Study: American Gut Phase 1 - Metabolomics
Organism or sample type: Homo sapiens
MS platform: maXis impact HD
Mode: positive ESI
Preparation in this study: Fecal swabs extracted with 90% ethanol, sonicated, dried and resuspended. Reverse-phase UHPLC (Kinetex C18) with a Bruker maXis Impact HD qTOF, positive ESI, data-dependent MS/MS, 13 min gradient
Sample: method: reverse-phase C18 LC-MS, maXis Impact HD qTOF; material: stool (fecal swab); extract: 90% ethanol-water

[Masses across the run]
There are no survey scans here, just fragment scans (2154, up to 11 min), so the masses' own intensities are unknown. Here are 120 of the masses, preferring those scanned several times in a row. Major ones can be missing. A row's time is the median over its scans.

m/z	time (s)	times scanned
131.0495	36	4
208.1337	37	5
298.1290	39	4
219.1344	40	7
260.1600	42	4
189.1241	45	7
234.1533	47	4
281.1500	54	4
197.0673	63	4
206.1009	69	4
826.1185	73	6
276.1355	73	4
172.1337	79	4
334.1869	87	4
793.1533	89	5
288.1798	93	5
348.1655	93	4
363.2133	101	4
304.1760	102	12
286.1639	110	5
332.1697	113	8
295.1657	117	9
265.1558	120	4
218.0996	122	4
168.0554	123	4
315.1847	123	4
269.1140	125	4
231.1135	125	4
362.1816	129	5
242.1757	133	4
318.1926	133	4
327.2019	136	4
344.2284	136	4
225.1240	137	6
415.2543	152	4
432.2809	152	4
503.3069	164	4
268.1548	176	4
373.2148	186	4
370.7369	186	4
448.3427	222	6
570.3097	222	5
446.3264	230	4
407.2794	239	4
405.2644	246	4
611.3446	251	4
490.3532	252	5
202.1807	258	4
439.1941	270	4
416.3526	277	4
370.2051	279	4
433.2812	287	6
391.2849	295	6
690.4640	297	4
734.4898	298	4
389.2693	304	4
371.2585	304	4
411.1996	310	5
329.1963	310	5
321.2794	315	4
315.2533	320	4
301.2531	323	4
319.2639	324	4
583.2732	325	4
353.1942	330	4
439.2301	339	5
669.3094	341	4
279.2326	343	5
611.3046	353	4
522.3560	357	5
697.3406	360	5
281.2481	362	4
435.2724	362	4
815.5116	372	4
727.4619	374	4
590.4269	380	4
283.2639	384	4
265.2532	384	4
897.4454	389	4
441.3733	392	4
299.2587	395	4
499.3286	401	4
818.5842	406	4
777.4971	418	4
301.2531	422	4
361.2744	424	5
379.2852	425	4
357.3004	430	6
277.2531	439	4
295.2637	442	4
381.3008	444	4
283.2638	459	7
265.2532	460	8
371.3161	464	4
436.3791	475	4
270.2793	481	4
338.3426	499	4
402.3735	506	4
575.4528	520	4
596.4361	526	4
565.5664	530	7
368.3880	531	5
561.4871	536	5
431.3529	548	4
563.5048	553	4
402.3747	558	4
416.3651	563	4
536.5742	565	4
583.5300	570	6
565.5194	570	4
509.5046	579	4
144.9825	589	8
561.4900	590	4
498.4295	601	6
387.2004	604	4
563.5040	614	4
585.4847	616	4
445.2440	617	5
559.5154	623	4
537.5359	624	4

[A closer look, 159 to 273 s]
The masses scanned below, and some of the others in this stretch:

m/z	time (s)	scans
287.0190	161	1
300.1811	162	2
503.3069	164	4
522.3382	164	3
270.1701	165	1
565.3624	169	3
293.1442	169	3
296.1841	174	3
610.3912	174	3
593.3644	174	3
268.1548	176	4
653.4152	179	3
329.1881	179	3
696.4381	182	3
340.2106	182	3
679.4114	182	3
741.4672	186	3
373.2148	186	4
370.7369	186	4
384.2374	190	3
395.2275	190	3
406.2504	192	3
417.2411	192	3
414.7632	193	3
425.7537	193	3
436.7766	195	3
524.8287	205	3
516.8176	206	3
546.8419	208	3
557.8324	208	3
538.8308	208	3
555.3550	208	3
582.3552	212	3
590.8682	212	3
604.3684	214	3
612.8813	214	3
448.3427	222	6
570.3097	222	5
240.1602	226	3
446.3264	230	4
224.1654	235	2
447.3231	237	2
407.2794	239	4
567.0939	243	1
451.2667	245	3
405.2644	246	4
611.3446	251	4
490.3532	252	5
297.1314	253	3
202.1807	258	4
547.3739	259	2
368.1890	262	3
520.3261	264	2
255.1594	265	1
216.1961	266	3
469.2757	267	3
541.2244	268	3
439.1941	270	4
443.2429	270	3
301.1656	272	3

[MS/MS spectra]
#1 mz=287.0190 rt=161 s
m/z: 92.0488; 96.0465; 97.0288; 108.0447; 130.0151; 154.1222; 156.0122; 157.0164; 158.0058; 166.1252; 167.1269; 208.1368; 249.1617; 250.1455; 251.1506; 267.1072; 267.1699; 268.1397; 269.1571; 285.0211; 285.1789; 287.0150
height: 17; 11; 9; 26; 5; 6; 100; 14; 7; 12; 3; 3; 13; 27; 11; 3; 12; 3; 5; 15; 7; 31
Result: By mass alone: 108.0447 C6H6NO+.

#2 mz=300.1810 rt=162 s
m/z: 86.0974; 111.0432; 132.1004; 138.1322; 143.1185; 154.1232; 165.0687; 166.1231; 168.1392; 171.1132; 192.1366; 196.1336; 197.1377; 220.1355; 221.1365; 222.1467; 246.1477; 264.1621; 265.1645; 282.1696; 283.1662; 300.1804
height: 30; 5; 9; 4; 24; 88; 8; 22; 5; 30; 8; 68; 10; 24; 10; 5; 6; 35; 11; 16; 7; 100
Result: The ion is C15H26NO5+. (p = 1.00).
Assigned peaks:
  86.0974: C5H12N+
  154.1232: C9H16NO+
  166.1231: C10H16NO+
  168.1392: C10H18NO+
  196.1336: C11H18NO2+
  282.1696: C15H24NO4+ (H2O lost)

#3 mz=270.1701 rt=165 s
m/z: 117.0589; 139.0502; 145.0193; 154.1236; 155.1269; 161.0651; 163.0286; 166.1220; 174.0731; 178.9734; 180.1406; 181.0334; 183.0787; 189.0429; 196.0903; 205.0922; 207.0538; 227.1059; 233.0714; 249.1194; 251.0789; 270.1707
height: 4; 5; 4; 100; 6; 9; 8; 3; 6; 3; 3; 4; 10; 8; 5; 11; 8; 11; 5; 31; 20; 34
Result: Ion formula probably C14H24NO4+. (p = 0.81).
Assigned peaks:
  154.1236: C9H16NO+
  270.1707: precursor

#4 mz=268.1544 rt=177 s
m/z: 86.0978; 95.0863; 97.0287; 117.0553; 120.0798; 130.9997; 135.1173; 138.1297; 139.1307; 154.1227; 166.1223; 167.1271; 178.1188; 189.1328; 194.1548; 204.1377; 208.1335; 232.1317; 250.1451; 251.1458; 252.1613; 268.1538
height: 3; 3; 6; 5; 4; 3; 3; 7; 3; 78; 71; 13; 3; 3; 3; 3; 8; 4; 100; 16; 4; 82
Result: Likely formula C14H21NO4 ([M+H]+, ion C14H22NO4+). (p = 0.94).
Assigned peaks:
  97.0287: C5H5O2+
  117.0553: C5H9O3+
  154.1227: C9H16NO+
  166.1223: C10H16NO+
  208.1335: C12H18NO2+ (C2H4O2 lost)
  250.1451: C14H20NO3+ (H2O lost)
  268.1538: precursor

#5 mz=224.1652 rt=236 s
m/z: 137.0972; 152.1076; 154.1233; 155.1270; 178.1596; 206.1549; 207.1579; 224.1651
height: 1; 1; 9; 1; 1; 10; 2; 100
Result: The ion is C13H22NO2+. (p = 1.00).
Assigned peaks:
  137.0972: C9H13O+ (C4H9NO lost)
  152.1076: C9H14NO+ (C4H8O lost)
  154.1233: C9H16NO+ (C4H6O lost)
  178.1596: C12H20N+ (CH2O2 lost)
  206.1549: C13H20NO+ (H2O lost)
  224.1651: precursor

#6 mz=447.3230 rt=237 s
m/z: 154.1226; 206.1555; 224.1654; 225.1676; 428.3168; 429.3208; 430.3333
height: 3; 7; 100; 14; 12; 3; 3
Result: The ion at 224.1654 would be the monomer if this is a proton-bound dimer. Formula candidates: C26H43N2O4+ 0.28.

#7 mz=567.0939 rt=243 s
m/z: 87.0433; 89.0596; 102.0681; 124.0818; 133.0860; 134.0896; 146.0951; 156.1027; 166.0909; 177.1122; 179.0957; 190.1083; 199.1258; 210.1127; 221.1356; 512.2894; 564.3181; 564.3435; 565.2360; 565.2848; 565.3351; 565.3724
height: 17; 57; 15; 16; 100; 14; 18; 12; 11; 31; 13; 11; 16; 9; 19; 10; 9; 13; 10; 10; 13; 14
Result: Formula only (level 4): C20H17F2N8O8P, [M+H]+.
Assigned peaks:
  87.0433: C4H7O2+
  89.0596: C4H9O2+
  133.0860: C6H13O3+
  156.1027: C8H14NO2+

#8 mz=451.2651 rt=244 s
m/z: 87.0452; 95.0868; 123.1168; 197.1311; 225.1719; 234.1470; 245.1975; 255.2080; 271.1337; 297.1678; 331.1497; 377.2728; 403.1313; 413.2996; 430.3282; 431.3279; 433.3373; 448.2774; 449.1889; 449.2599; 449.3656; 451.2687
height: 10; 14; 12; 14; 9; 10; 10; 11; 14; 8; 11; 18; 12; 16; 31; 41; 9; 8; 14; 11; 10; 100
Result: By mass alone: 123.1168 C9H15+.

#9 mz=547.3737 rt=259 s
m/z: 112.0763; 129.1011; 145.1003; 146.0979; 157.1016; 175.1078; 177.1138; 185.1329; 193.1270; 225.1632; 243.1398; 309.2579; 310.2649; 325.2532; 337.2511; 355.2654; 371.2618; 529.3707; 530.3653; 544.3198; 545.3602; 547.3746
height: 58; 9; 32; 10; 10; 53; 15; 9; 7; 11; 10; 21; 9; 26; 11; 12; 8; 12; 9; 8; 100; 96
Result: By mass alone: 157.1016 C12H13+, 112.0763 C6H10NO+.

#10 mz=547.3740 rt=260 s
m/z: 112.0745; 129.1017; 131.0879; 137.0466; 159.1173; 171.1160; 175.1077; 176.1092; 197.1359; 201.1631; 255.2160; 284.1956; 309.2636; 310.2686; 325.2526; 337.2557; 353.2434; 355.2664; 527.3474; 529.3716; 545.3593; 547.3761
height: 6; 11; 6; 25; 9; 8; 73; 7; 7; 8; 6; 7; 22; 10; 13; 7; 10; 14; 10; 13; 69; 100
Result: By mass alone: 159.1173 C12H15+, 137.0466 C5H5N4O+.

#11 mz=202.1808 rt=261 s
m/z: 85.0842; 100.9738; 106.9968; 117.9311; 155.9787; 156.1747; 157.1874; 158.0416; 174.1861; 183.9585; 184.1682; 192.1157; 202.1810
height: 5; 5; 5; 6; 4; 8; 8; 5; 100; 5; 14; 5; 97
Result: Likely formula C11H23NO2 ([M+H]+, ion C11H24NO2+). A better scan would help confirm this. (p = 0.88).
Assigned peaks:
  156.1747: C10H22N+ (CH2O2 lost)
  174.1861: C10H24NO+ (CO lost)
  202.1810: precursor

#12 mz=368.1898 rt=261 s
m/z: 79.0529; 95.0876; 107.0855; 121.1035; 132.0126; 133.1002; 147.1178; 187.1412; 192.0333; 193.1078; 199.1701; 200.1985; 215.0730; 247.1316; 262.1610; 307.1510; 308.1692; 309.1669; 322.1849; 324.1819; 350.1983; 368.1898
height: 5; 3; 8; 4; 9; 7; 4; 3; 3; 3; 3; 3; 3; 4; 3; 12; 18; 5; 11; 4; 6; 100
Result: The ion is C19H30NO4S+. A better scan would help confirm this.

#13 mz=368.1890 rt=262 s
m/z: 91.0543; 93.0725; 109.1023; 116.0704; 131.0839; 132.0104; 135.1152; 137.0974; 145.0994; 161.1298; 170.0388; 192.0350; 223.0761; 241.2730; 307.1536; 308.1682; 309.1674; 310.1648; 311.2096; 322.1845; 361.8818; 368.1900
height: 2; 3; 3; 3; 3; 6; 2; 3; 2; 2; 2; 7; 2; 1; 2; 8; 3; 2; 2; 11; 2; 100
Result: The ion is C19H30NO4S+. A better scan would help confirm this.

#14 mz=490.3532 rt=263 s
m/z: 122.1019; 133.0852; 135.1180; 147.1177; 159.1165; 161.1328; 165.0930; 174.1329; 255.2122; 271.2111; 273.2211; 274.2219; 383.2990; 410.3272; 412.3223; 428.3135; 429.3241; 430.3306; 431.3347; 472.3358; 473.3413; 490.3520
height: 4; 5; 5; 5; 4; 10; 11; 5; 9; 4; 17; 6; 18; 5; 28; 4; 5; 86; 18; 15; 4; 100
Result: Likely formula C29H47NO5 ([M+H]+, ion C29H48NO5+).

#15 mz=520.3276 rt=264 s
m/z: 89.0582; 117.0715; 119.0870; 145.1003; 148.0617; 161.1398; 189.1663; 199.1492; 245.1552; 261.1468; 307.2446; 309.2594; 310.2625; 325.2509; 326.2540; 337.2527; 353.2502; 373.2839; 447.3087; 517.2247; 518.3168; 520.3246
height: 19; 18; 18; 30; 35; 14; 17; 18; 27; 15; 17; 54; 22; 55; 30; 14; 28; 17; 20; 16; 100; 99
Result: By mass alone: 161.1398 C6H17N4O+, 148.0617 C6H6N5+.

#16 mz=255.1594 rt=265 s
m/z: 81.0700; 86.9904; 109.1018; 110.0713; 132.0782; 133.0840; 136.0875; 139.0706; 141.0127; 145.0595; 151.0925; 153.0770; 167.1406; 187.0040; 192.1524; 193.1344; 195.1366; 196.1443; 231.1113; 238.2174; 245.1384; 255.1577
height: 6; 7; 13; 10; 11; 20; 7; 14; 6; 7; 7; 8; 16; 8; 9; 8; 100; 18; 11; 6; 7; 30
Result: Ion formula probably C14H23O4+. A better scan would help confirm this.

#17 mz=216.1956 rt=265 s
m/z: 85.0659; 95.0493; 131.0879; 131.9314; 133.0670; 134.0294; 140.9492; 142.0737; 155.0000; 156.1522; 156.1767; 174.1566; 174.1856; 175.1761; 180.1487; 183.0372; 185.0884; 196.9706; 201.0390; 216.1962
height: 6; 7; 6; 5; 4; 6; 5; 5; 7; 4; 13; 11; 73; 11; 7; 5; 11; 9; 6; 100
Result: Likely formula C12H25NO2 ([M+H]+, ion C12H26NO2+). A better scan would help confirm this. (p = 0.90).
Assigned peaks:
  85.0659: C5H9O+
  95.0493: C6H7O+
  174.1856: C10H24NO+ (C2H2O lost)
  216.1962: precursor

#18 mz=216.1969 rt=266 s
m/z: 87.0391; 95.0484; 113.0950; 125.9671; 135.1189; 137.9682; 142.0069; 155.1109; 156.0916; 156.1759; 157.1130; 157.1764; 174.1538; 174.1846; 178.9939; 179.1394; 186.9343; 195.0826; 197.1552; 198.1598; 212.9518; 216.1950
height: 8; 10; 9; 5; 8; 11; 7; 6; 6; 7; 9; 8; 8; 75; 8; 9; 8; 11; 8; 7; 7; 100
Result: Likely formula C12H25NO2 ([M+H]+, ion C12H26NO2+). A better scan would help confirm this. (p = 0.77).
Assigned peaks:
  95.0484: C6H7O+
  156.1759: C10H22N+ (C2H4O2 lost)
  174.1846: C10H24NO+ (C2H2O lost)
  216.1950: precursor

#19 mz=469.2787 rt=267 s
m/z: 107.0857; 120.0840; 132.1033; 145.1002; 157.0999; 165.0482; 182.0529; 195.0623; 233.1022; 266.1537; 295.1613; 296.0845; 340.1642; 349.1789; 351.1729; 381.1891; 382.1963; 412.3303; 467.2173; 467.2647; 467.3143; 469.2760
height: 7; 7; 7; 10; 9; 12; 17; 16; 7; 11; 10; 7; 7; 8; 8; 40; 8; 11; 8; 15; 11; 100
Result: By mass alone: 107.0857 C8H11+.

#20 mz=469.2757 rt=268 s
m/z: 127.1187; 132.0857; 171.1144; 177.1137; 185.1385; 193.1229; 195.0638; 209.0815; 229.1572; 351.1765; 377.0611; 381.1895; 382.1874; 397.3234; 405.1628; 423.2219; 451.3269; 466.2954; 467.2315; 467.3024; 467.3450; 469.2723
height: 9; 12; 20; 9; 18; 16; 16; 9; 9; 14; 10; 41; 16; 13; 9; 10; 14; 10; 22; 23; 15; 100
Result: Unknown.

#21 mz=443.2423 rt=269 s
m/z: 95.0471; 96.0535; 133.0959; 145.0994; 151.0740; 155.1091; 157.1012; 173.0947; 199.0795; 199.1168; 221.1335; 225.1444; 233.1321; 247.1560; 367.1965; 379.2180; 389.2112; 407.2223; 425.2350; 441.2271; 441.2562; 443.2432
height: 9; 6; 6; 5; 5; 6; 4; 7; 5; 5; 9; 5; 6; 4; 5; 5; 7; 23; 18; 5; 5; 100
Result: The ion is C26H35O6+. A better scan would help confirm this.

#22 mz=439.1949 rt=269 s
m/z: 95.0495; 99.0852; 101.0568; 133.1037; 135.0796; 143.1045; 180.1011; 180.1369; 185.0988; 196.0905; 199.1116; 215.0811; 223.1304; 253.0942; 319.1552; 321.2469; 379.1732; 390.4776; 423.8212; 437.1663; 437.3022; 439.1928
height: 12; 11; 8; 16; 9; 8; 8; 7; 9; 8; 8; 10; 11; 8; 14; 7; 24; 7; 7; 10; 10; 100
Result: The ion is C20H32NaO9+. A better scan would help confirm this.

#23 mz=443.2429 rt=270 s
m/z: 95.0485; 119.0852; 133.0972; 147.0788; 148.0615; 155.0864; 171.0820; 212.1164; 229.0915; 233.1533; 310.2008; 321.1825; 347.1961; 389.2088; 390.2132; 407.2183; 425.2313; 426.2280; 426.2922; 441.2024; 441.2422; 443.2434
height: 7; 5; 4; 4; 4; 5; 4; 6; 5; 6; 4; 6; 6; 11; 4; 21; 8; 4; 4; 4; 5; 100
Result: The ion is C26H35O6+. A better scan would help confirm this.

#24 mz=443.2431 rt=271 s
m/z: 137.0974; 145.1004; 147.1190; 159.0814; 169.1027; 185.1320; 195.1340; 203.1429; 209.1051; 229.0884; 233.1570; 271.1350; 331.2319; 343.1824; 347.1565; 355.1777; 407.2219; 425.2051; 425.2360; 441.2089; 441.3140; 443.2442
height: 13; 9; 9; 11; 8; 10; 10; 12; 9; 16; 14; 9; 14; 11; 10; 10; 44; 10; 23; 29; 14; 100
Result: The ion is C26H35O6+.

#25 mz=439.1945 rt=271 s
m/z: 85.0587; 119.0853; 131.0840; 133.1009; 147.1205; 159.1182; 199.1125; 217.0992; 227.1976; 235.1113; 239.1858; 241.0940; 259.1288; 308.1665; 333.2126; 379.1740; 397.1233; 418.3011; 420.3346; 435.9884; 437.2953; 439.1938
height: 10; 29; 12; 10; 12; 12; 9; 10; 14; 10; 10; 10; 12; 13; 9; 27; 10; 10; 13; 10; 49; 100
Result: The ion is C20H32NaO9+. A better scan would help confirm this.

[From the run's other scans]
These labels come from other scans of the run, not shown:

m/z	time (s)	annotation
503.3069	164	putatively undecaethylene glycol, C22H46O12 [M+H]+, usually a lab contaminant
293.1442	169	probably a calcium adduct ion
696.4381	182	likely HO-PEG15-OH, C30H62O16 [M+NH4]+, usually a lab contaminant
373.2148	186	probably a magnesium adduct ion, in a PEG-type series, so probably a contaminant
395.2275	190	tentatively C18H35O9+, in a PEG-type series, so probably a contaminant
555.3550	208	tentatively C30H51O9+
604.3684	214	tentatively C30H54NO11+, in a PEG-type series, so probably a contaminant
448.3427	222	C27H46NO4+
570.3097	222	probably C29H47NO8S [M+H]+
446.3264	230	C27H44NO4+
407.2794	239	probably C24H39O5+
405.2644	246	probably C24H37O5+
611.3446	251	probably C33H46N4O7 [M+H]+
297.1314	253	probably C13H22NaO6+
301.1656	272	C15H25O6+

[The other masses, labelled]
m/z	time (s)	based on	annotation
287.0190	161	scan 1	not assigned
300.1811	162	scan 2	C15H26NO5+
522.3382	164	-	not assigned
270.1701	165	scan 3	tentatively C14H24NO4+
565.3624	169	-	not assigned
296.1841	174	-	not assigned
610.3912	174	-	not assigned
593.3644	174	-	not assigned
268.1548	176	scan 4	probably C14H21NO4 [M+H]+
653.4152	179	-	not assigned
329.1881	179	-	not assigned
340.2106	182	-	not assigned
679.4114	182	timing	probably [M+H]+ of the molecule that gives 696.4381 (likely HO-PEG15-OH), usually a lab contaminant
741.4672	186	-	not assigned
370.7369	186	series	probably an ethoxylated polymer, in a series with steps of C2H4O
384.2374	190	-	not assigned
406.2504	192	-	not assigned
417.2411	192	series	probably an ethoxylated polymer, in a series with steps of C2H4O
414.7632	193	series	probably an ethoxylated polymer, in a series with steps of C2H4O
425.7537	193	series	probably an ethoxylated polymer, in a series with steps of C2H4O
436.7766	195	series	probably an ethoxylated polymer, in a series with steps of C2H4O
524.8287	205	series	probably an ethoxylated polymer, in a series with steps of C2H4O
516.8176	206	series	probably an ethoxylated polymer, in a series with steps of C2H4O
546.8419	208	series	probably an ethoxylated polymer, in a series with steps of C2H4O
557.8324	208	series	probably an ethoxylated polymer, in a series with steps of C2H4O
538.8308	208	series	probably an ethoxylated polymer, in a series with steps of C2H4O
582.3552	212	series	probably an ethoxylated polymer, in a series with steps of C2H4O
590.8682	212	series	probably an ethoxylated polymer, in a series with steps of C2H4O
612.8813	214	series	probably an ethoxylated polymer, in a series with steps of C2H4O
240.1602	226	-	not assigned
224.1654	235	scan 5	C13H22NO2+
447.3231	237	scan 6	not assigned
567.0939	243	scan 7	probably C20H17F2N8O8P [M+H]+
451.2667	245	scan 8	not assigned
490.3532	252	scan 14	probably C29H47NO5 [M+H]+
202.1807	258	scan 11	probably C11H23NO2 [M+H]+
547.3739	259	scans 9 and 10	not assigned
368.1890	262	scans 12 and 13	probably C19H30NO4S+
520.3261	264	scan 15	not assigned
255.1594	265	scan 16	tentatively C14H23O4+
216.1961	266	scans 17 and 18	probably C12H25NO2 [M+H]+
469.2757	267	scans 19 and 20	not assigned
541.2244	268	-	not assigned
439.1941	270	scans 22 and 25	probably C20H32NaO9+
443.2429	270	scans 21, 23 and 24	probably C26H35O6+

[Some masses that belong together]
- At 182 s, 2 masses probably come from one molecule, likely HO-PEG15-OH (C30H62O16), usually a lab contaminant: 696.4381 [M+NH4]+ and 679.4114 [M+H]+.